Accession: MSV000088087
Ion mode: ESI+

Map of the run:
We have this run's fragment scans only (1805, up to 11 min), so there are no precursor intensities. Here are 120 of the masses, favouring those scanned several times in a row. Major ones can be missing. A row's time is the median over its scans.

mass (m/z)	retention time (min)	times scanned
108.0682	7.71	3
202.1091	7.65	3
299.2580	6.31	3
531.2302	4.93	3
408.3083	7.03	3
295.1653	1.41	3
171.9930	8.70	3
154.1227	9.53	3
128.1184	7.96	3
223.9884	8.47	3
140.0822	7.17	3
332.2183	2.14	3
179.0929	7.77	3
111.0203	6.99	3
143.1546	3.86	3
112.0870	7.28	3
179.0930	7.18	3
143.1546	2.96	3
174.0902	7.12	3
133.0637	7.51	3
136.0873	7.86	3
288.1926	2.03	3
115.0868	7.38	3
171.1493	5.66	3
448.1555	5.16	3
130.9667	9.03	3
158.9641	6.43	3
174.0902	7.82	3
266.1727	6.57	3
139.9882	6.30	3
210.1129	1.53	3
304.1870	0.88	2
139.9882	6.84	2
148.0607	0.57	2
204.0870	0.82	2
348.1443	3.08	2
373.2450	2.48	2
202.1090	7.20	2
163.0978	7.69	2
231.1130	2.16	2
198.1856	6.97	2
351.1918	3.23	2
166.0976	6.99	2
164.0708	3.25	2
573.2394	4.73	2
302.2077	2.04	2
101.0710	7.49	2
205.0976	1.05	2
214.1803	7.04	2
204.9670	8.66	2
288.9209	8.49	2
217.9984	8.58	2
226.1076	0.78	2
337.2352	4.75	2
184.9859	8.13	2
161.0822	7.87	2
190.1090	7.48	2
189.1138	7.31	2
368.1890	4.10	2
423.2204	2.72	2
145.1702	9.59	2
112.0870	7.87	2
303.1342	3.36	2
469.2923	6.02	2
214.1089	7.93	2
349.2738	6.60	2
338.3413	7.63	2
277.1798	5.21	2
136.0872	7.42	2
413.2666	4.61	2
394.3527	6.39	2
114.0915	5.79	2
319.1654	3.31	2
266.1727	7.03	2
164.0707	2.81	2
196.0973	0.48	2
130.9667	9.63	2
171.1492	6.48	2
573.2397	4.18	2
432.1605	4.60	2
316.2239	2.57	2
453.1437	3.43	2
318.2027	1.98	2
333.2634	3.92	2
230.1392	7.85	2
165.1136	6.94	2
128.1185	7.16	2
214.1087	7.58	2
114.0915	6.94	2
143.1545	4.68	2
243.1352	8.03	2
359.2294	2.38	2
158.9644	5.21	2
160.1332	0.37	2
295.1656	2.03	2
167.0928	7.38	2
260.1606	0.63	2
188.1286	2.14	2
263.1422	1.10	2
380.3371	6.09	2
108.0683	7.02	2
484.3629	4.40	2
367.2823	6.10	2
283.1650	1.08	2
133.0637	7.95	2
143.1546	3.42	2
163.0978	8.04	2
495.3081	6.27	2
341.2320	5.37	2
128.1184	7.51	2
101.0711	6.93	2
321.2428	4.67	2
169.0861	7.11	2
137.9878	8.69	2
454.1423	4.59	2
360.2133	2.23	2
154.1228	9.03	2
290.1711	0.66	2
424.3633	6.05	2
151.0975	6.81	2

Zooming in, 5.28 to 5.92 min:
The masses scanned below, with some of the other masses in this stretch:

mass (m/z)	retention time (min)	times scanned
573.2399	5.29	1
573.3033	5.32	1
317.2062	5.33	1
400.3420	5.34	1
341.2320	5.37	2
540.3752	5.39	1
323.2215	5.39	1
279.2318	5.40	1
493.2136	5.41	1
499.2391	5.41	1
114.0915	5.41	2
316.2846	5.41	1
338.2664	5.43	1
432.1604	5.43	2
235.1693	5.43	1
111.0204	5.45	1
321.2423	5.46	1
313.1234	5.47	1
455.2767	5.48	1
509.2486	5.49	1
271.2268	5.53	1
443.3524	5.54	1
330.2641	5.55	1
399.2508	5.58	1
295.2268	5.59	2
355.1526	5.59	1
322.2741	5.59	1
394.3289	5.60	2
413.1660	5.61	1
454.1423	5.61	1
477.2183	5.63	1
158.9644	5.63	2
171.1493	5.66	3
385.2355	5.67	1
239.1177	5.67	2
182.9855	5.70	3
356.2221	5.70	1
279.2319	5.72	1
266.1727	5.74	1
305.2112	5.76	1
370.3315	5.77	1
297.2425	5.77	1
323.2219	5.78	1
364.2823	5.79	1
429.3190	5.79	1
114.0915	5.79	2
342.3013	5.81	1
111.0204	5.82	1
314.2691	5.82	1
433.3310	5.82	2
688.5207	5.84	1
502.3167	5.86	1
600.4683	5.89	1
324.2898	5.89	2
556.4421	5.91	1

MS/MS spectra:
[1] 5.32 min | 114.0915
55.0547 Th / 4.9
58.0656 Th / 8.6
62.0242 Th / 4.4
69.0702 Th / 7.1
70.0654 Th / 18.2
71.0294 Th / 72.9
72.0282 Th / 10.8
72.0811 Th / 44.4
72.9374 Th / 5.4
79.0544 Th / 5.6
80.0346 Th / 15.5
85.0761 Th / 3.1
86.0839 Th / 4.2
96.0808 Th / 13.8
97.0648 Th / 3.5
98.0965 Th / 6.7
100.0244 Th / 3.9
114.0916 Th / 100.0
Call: Likely formula C6H11NO ([M+H]+, ion C6H12NO+).

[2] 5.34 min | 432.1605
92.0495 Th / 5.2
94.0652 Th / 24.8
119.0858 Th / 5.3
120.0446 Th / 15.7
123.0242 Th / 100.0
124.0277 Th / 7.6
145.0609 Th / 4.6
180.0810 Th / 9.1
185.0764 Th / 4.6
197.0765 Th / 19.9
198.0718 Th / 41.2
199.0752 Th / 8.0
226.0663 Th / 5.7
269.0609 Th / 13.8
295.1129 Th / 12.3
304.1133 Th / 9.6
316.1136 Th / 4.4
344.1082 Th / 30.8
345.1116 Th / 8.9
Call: Ion formula probably C26H23FNO4+.
Ranked candidates:
  0.27 CC(C)C(=O)C1(C(=O)Nc2ccccc2)OC1(C(=O)c1ccc(F)cc1)c1ccccc1 as [M+H]+
  0.04 CC(C)C1(O)OC(O)(c2ccc(F)cc2)C2(c3ccccc3)OC12C(=O)Nc1ccccc1 as [M+H-H2O]+
  0.69 none of these
Peak assignments:
  316.1136 C21H15FNO+
  198.0718 C13H9FN+
  197.0765 C14H10F+
  185.0764 C13H10F+
  180.0810 C13H10N+
  123.0242 C7H4FO+
  120.0446 C7H6NO+
  119.0858 C9H11+
  94.0652 C6H8N+
  92.0495 C6H6N+

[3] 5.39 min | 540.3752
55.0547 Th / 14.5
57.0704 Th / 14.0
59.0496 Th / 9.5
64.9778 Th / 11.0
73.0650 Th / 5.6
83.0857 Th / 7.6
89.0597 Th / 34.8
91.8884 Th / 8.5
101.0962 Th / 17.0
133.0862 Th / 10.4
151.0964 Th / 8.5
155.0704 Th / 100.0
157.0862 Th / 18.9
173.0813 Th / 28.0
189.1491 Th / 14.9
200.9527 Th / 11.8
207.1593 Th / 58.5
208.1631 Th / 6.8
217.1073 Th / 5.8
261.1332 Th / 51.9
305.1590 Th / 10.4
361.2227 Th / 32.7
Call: Likely formula C26H50O10 ([M+NH4]+, ion C26H54NO10+).
Ranked candidates for C26H50O10 [M+NH4]+:
  0.47 bis[2-[2-(2-butoxyethoxy)ethoxy]ethyl] hexanedioate, CCCCOCCOCCOCCOC(=O)CCCCC(=O)OCCOCCOCCOCCCC
  0.53 none of these
Peak assignments:
  261.1332 C12H21O6+
  217.1073 C10H17O5+
  207.1593 C10H23O4+
  189.1491 C10H21O3+
  173.0813 C8H13O4+
  157.0862 C8H13O3+
  155.0704 C8H11O3+
  151.0964 C6H15O4+
  133.0862 C6H13O3+
  101.0962 C6H13O+
  89.0597 C4H9O2+
  83.0857 C6H11+
  73.0650 C4H9O+
  59.0496 C3H7O+
  57.0704 C4H9+
  55.0547 C4H7+

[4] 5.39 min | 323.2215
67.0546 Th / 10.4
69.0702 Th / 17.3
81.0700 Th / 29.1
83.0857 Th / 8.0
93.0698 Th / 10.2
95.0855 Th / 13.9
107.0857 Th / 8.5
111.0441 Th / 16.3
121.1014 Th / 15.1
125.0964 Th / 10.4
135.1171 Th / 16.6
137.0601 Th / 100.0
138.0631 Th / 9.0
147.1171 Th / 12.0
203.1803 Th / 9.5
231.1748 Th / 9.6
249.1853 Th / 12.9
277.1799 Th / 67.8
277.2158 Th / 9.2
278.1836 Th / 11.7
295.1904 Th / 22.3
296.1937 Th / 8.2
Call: Composition C19H31O4+; not identified further.
Peak assignments:
  295.1904 C17H27O4+ (C2H4 lost)
  277.2158 C18H29O2+ (CH2O2 lost)
  277.1799 C17H25O3+ (C2H6O lost)
  249.1853 C16H25O2+ (C3H6O2 lost)
  231.1748 C16H23O+ (C3H8O3 lost)
  203.1803 C15H23+
  147.1171 C11H15+
  137.0601 C8H9O2+
  135.1171 C10H15+
  125.0964 C8H13O+
  121.1014 C9H13+
  111.0441 C6H7O2+
  107.0857 C8H11+
  95.0855 C7H11+
  93.0698 C7H9+
  83.0857 C6H11+
  81.0700 C6H9+
  69.0702 C5H9+
  67.0546 C5H7+

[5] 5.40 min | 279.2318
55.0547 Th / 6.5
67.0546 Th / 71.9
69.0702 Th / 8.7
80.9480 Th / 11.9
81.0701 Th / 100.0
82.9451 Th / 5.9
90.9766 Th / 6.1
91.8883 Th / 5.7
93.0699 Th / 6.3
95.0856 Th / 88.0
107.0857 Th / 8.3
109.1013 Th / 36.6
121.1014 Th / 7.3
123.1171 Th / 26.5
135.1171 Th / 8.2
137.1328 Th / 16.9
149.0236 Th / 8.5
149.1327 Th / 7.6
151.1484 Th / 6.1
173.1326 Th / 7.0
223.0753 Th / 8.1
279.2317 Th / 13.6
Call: Tentatively the lipid FA 18:2;O (C18H32O3, [M+H-H2O]+).
Peak assignments:
  279.2317 precursor
  151.1484 C11H19+
  149.1327 C11H17+
  137.1328 C10H17+
  135.1171 C10H15+
  123.1171 C9H15+
  121.1014 C9H13+
  109.1013 C8H13+
  107.0857 C8H11+
  95.0856 C7H11+
  93.0699 C7H9+
  81.0701 C6H9+
  69.0702 C5H9+
  67.0546 C5H7+
  55.0547 C4H7+

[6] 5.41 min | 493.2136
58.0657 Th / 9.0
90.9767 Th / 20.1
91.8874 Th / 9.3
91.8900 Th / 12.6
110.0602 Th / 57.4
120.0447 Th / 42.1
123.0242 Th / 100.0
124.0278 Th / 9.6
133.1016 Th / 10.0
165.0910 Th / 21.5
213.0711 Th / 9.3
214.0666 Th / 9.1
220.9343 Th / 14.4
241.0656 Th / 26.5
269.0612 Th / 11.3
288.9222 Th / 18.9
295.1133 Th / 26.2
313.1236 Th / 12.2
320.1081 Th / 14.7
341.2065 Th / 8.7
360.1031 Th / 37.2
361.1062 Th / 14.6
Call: By mass alone: 133.1016 C10H13+, 110.0602 C6H8NO+, 58.0657 C3H8N+. No formula scored well. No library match.

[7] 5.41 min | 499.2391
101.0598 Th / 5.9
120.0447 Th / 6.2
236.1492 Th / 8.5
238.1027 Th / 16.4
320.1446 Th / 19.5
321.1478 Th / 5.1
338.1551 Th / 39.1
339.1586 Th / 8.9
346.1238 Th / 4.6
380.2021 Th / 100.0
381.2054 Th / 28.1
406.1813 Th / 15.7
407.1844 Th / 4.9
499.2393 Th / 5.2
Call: [M+H]+ of C31H31FN2O3, probably CC(C)c1c(C(=O)Nc2ccccc2)c(-c2ccccc2)c(-c2ccc(F)cc2)n1CCCCC(=O)O. Class: Pyrroles.
Ranked candidates for C31H31FN2O3 [M+H]+:
  0.74 CC(C)c1c(C(=O)Nc2ccccc2)c(-c2ccccc2)c(-c2ccc(F)cc2)n1CCCCC(=O)O
  0.26 none of these
Peak assignments:
  499.2393 precursor
  346.1238 C22H17FNO2+
  238.1027 C16H13FN+
  120.0447 C7H6NO+ (piece *C(=O)Nc1ccccc1)
  101.0598 C5H9O2+ (piece *CCCCC(=O)O)

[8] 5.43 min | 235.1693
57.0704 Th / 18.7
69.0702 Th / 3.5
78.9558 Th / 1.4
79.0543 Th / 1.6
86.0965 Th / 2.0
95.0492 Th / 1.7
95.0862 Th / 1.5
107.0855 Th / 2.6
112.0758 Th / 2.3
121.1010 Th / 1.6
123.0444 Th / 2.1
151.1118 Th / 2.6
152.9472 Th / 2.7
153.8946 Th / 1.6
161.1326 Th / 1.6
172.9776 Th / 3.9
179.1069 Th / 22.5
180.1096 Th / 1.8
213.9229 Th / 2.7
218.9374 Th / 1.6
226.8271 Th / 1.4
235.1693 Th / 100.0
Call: Likely formula C15H22O2 ([M+H]+, ion C15H23O2+).
Ranked candidates for C15H22O2 [M+H]+:
  0.36 3,5-Ditert-butyl-4-hydroxybenzaldehyde, CC(C)(C)c1cc(C=O)cc(C(C)(C)C)c1O
  0.22 3,5-Di-tert-butylsalicylaldehyde, CC(C)(C)c1cc(C=O)c(O)c(C(C)(C)C)c1
  0.10 Petasol, C=C(C)C1CC2(C)C(=CC1=O)CCC(O)C2C
  0.32 none of these
Peak assignments:
  235.1693 precursor
  179.1069 C11H15O2+ (C4H8 lost)
  161.1326 C12H17+ (C3H6O2 lost)
  151.1118 C10H15O+ (C5H8O lost)
  123.0444 C7H7O2+
  121.1010 C9H13+
  107.0855 C8H11+
  95.0862 C7H11+
  95.0492 C6H7O+
  79.0543 C6H7+
  69.0702 C5H9+
  57.0704 C4H9+

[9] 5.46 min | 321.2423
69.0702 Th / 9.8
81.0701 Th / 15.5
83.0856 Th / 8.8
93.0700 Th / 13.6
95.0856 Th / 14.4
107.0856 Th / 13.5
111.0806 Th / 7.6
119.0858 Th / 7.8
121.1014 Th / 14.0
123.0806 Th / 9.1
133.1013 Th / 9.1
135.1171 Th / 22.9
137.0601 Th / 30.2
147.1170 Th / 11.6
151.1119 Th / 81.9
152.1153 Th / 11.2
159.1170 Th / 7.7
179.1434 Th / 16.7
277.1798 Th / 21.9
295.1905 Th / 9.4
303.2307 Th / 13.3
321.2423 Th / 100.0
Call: Likely formula C20H32O3 ([M+H]+, ion C20H33O3+).
Peak assignments:
  321.2423 precursor
  277.1798 C17H25O3+ (C3H8 lost)
  179.1434 C12H19O+
  159.1170 C12H15+
  151.1119 C10H15O+
  147.1170 C11H15+
  137.0601 C8H9O2+
  135.1171 C10H15+
  133.1013 C10H13+
  123.0806 C8H11O+
  121.1014 C9H13+
  119.0858 C9H11+
  111.0806 C7H11O+
  107.0856 C8H11+
  95.0856 C7H11+
  93.0700 C7H9+
  83.0856 C6H11+
  81.0701 C6H9+
  69.0702 C5H9+

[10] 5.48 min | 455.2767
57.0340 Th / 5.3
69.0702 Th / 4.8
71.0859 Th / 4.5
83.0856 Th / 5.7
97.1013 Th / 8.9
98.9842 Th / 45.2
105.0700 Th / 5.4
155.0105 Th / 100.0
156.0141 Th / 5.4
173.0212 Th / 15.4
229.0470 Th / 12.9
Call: Composition C21H44O8P+; not identified further. Class: Glycerophospholipids.
Peak assignments:
  229.0470 C6H14O7P+
  173.0212 C3H10O6P+
  155.0105 C3H8O5P+
  105.0700 C8H9+
  98.9842 H4O4P+
  97.1013 C7H13+
  83.0856 C6H11+
  71.0859 C5H11+
  69.0702 C5H9+
  57.0340 C3H5O+

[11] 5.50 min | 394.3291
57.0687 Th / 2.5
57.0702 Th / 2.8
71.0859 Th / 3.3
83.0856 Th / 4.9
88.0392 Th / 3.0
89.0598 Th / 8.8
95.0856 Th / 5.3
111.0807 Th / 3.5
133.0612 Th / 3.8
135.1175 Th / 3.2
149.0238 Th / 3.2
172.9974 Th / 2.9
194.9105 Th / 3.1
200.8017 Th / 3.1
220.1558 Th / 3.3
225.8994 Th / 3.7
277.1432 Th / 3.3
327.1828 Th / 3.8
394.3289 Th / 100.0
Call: Composition C22H45NNaO3+; not identified further. This ion alone may not settle the call.
Peak assignments:
  394.3289 precursor
  135.1175 C10H15+
  111.0807 C7H11O+
  95.0856 C7H11+
  88.0392 C3H6NO2+
  83.0856 C6H11+
  71.0859 C5H11+
  57.0702 C4H9+

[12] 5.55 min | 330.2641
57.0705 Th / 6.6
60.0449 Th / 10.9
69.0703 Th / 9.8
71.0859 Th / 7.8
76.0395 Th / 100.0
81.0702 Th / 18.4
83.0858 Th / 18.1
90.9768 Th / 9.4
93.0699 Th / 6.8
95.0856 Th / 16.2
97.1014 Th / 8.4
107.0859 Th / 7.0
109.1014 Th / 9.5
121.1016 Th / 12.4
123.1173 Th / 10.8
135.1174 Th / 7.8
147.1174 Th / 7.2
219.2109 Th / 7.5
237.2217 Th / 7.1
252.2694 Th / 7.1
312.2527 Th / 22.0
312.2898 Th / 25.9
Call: Level 3: C18H35NO4 | [M+H]+ | 3-hydroxyhexadecanoyl glycine or isomer | CCCCCCCCCCCCCC(O)CC(=O)NCC(=O)O Chain, branch and double-bond positions are not determined. (Organic acids and derivatives / Carboxylic acids and derivatives).
Peak assignments:
  312.2527 C18H34NO3+ (H2O lost)
  237.2217 C16H29O+ (C2H7NO3 lost)
  219.2109 C16H27+
  135.1174 C10H15+
  123.1173 C9H15+
  121.1016 C9H13+
  109.1014 C8H13+
  107.0859 C8H11+
  97.1014 C7H13+
  95.0856 C7H11+
  93.0699 C7H9+
  83.0858 C6H11+
  81.0702 C6H9+
  76.0395 C2H6NO2+
  71.0859 C5H11+
  69.0703 C5H9+
  57.0705 C4H9+

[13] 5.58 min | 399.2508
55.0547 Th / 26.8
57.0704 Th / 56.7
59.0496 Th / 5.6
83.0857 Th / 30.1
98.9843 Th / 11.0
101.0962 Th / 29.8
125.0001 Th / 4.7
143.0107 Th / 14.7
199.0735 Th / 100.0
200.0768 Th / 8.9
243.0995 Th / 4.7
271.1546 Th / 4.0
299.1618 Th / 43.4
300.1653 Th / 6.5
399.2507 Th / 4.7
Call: Best structure, with high confidence: Tri(butoxyethyl)phosphate, CCCCOCCOP(=O)(OCCOCCCC)OCCOCCCC (C18H39O7P, [M+H]+). Class: Organic phosphoric acids and derivatives.
Ranked candidates for C18H39O7P [M+H]+:
  0.96 Tri(butoxyethyl)phosphate, CCCCOCCOP(=O)(OCCOCCCC)OCCOCCCC
  0.04 none of these
Peak assignments:
  399.2507 precursor
  299.1618 C12H28O6P+ (piece *OP(=O)(OCCOCCCC)OCCOCCCC)
  243.0995 C8H20O6P+
  199.0735 C6H16O5P+
  143.0107 C2H8O5P+
  125.0001 C2H6O4P+
  101.0962 C6H13O+ (piece *CCOCCCC)
  98.9843 H4O4P+
  83.0857 C6H11+
  59.0496 C3H7O+
  57.0704 C4H9+ (piece *CCCC)
  55.0547 C4H7+

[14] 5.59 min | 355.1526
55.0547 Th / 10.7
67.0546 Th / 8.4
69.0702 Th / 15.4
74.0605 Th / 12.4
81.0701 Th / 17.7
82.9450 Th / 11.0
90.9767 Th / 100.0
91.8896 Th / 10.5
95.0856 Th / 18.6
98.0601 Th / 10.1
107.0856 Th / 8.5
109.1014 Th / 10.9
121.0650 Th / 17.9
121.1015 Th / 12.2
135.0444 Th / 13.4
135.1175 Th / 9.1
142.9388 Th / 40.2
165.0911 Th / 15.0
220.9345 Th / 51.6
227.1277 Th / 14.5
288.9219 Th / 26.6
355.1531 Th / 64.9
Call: By mass alone: 135.1175 C10H15+, 121.1015 C9H13+, 121.0650 C8H9O+, 109.1014 C8H13+, 107.0856 C8H11+, 98.0601 C5H8NO+, 95.0856 C7H11+, 81.0701 C6H9+, 74.0605 C3H8NO+, 69.0702 C5H9+, 67.0546 C5H7+, 55.0547 C4H7+. No formula scored well. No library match.

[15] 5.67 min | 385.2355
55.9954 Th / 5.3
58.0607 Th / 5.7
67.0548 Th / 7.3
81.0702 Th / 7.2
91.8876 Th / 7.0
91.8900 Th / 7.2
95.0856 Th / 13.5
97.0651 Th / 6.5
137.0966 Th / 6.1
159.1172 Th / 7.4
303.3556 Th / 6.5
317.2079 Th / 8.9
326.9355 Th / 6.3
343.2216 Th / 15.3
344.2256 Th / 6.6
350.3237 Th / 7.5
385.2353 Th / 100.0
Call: Ion formula probably C22H34NaO4+. This ion alone may not settle the call.

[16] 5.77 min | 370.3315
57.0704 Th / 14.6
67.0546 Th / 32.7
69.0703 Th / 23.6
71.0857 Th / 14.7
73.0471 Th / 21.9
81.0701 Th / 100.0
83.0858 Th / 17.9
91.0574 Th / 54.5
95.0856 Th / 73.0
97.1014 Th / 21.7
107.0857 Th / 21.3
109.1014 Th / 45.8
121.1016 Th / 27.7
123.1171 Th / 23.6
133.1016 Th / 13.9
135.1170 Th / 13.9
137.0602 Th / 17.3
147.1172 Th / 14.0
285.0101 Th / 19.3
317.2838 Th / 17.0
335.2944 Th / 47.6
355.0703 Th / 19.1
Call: Likely formula C22H43NO3 ([M+H]+, ion C22H44NO3+).
Peak assignments:
  335.2944 C22H39O2+ (H2O + NH3 lost)
  317.2838 C22H37O+ (2 H2O + NH3 lost)
  147.1172 C11H15+
  137.0602 C8H9O2+
  135.1170 C10H15+
  133.1016 C10H13+
  123.1171 C9H15+
  121.1016 C9H13+
  109.1014 C8H13+
  107.0857 C8H11+
  97.1014 C7H13+
  95.0856 C7H11+
  83.0858 C6H11+
  81.0701 C6H9+
  71.0857 C5H11+
  69.0703 C5H9+
  67.0546 C5H7+
  57.0704 C4H9+

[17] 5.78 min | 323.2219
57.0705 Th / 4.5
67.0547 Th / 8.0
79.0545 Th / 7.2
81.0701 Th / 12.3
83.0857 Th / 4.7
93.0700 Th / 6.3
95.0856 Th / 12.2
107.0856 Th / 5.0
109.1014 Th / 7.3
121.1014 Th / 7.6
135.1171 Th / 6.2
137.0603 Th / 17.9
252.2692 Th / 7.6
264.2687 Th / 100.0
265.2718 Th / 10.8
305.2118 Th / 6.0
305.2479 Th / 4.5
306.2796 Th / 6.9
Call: Ion formula probably C19H31O4+. Much of the strong signal is not assigned to this ion.

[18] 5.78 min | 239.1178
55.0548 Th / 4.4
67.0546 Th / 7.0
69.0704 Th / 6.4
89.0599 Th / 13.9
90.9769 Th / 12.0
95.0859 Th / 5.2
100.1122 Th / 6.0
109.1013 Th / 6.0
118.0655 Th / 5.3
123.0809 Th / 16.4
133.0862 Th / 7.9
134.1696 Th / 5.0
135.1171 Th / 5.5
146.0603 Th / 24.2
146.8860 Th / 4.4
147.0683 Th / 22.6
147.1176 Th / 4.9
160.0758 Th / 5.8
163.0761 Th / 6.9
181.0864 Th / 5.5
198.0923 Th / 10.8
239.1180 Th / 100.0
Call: Ion formula probably C15H15N2O+.
Peak assignments:
  239.1180 precursor
  198.0923 C13H12NO+ (C2H3N lost)
  160.0758 C10H10NO+ (C5H5N lost)
  147.0683 C9H9NO+•
  146.0603 C9H8NO+ (C6H7N lost)
  123.0809 C8H11O+
  118.0655 C8H8N+
  95.0859 C7H11+
  69.0704 C5H9+
  67.0546 C5H7+
  55.0548 C4H7+

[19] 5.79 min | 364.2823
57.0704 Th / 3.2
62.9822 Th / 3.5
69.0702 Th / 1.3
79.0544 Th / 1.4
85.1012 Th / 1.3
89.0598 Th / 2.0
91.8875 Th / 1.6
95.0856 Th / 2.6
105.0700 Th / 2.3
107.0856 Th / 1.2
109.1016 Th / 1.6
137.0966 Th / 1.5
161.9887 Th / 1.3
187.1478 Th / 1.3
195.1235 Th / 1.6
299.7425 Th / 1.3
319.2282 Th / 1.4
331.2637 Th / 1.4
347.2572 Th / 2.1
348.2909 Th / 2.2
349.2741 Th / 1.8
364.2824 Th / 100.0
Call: Composition C20H39NNaO3+; not identified further. This ion alone may not settle the call.
Peak assignments:
  364.2824 precursor
  347.2572 C20H36NaO3+ (NH3 lost)
  187.1478 C14H19+
  137.0966 C9H13O+
  109.1016 C8H13+
  107.0856 C8H11+
  105.0700 C8H9+
  95.0856 C7H11+
  85.1012 C6H13+
  79.0544 C6H7+
  69.0702 C5H9+
  57.0704 C4H9+

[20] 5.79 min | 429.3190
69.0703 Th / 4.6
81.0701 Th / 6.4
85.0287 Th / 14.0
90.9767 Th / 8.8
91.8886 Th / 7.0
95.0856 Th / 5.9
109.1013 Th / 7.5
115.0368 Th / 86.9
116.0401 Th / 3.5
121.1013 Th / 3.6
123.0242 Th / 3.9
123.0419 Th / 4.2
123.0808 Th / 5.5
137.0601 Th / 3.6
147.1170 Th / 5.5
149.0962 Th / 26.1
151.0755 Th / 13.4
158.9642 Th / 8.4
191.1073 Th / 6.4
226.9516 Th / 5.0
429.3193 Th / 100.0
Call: Ion formula probably C22H46NaO6+.
Peak assignments:
  429.3193 precursor
  151.0755 C9H11O2+
  149.0962 C10H13O+
  147.1170 C11H15+
  137.0601 C8H9O2+
  123.0808 C8H11O+
  121.1013 C9H13+
  115.0368 C3H8NaO3+
  109.1013 C8H13+
  95.0856 C7H11+
  85.0287 C4H5O2+
  81.0701 C6H9+
  69.0703 C5H9+

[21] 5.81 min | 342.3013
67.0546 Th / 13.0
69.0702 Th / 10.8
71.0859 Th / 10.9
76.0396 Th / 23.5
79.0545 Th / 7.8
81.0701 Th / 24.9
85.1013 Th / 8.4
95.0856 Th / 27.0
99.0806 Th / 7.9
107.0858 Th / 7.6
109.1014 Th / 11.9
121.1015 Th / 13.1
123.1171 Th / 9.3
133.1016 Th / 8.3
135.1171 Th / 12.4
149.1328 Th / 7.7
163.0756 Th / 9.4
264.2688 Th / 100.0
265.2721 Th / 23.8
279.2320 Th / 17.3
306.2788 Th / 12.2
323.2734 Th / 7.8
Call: Likely the lipid Cer 20:1;O2 (C20H39NO3, [M+H]+).
Peak assignments:
  306.2788 C20H36NO+ (2 H2O lost)
  279.2320 C18H31O2+
  264.2688 C18H34N+ (C2H6O3 lost)
  149.1328 C11H17+
  135.1171 C10H15+
  133.1016 C10H13+
  123.1171 C9H15+
  121.1015 C9H13+
  109.1014 C8H13+
  107.0858 C8H11+
  99.0806 C6H11O+
  95.0856 C7H11+
  85.1013 C6H13+
  81.0701 C6H9+
  79.0545 C6H7+
  76.0396 C2H6NO2+
  71.0859 C5H11+
  69.0702 C5H9+
  67.0546 C5H7+

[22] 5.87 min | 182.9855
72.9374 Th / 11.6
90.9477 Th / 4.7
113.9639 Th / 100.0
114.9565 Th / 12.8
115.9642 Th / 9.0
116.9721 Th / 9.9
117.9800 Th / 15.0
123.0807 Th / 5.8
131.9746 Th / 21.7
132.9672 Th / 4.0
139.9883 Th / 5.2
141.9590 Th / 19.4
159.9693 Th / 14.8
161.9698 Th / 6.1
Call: Reads as inorganic or metal-containing ion.

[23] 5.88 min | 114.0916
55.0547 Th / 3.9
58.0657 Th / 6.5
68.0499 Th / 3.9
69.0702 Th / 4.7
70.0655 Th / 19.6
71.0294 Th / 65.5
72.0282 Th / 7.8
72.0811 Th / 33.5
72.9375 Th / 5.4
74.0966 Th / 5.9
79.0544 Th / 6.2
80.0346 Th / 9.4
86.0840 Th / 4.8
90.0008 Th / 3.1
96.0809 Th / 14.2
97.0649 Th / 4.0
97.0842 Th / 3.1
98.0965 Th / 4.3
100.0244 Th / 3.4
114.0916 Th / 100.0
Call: Likely formula C6H11NO ([M+H]+, ion C6H12NO+).

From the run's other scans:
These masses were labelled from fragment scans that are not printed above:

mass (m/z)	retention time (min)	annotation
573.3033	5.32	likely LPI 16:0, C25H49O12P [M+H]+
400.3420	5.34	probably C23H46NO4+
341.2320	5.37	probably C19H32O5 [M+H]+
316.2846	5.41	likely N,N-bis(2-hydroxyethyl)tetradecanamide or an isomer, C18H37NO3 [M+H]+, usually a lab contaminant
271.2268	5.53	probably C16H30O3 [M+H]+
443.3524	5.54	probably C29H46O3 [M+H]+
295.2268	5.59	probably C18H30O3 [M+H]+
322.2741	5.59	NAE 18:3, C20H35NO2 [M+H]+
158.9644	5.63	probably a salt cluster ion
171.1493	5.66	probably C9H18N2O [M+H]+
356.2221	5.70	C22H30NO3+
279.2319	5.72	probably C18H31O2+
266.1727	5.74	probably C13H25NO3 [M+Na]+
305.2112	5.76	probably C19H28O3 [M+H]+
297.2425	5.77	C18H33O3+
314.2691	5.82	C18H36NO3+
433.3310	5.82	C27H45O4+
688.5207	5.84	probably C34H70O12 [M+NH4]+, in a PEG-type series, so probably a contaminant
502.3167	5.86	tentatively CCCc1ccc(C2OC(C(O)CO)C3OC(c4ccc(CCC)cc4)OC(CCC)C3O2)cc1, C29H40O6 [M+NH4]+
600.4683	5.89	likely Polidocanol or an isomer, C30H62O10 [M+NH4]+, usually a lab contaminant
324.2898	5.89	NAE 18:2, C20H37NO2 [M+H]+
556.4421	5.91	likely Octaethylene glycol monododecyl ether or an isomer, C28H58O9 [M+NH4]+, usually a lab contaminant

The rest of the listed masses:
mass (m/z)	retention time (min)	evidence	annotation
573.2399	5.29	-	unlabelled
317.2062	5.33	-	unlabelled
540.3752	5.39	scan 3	probably C26H50O10 [M+NH4]+
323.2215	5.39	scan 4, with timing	probably [M+H-H2O]+ of the molecule that gives 341.2320 (C19H32O5)
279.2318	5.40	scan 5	tentatively FA 18:2;O, C18H32O3 [M+H-H2O]+
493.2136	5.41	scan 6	unlabelled
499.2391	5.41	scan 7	likely CC(C)c1c(C(=O)Nc2ccccc2)c(-c2ccccc2)c(-c2ccc(F)cc2)n1CCCCC(=O)O, C31H31FN2O3 [M+H]+
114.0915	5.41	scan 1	probably C6H11NO [M+H]+
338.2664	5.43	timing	probably [M+Na]+ of the molecule that gives 316.2846 (likely N,N-bis(2-hydroxyethyl)tetradecanamide or an isomer), usually a lab contaminant
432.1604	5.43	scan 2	tentatively C26H23FNO4+
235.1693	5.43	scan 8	probably C15H22O2 [M+H]+
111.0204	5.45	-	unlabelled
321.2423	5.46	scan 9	probably C20H32O3 [M+H]+
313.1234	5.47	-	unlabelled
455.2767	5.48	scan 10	C21H44O8P+
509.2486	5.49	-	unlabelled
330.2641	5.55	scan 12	tentatively 3-hydroxyhexadecanoyl glycine or an isomer, C18H35NO4 [M+H]+
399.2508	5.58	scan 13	Tri(butoxyethyl)phosphate, C18H39O7P [M+H]+, usually a lab contaminant
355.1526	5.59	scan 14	unlabelled
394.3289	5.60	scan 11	probably C22H45NNaO3+
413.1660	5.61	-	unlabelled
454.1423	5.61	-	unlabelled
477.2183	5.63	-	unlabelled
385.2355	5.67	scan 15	tentatively C22H34NaO4+
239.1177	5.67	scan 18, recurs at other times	tentatively C15H15N2O+ (perhaps background, or a peak's tail)
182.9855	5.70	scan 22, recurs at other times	probably an inorganic or metal-containing ion (perhaps background, or a peak's tail)
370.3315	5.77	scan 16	probably C22H43NO3 [M+H]+
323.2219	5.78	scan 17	tentatively C19H31O4+ (the spectrum may be mixed)
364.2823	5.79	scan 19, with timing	probably [M+Na]+ of the molecule that gives 342.3013 (likely Cer 20:1;O2)
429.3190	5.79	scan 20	tentatively C22H46NaO6+
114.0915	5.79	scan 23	probably C6H11NO [M+H]+
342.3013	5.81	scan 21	likely Cer 20:1;O2, C20H39NO3 [M+H]+
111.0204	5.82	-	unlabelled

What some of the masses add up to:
- At 5.37 min, 2 masses probably come from one molecule, C19H32O5: 341.2320 [M+H]+ and 323.2215 [M+H-H2O]+.
- At 5.41 min, 2 masses probably come from one molecule, likely N,N-bis(2-hydroxyethyl)tetradecanamide or an isomer (C18H37NO3), usually a lab contaminant: 316.2846 [M+H]+ and 338.2664 [M+Na]+.
- At 5.81 min, 2 masses probably come from one molecule, likely Cer 20:1;O2 (C20H39NO3): 342.3013 [M+H]+ and 364.2823 [M+Na]+.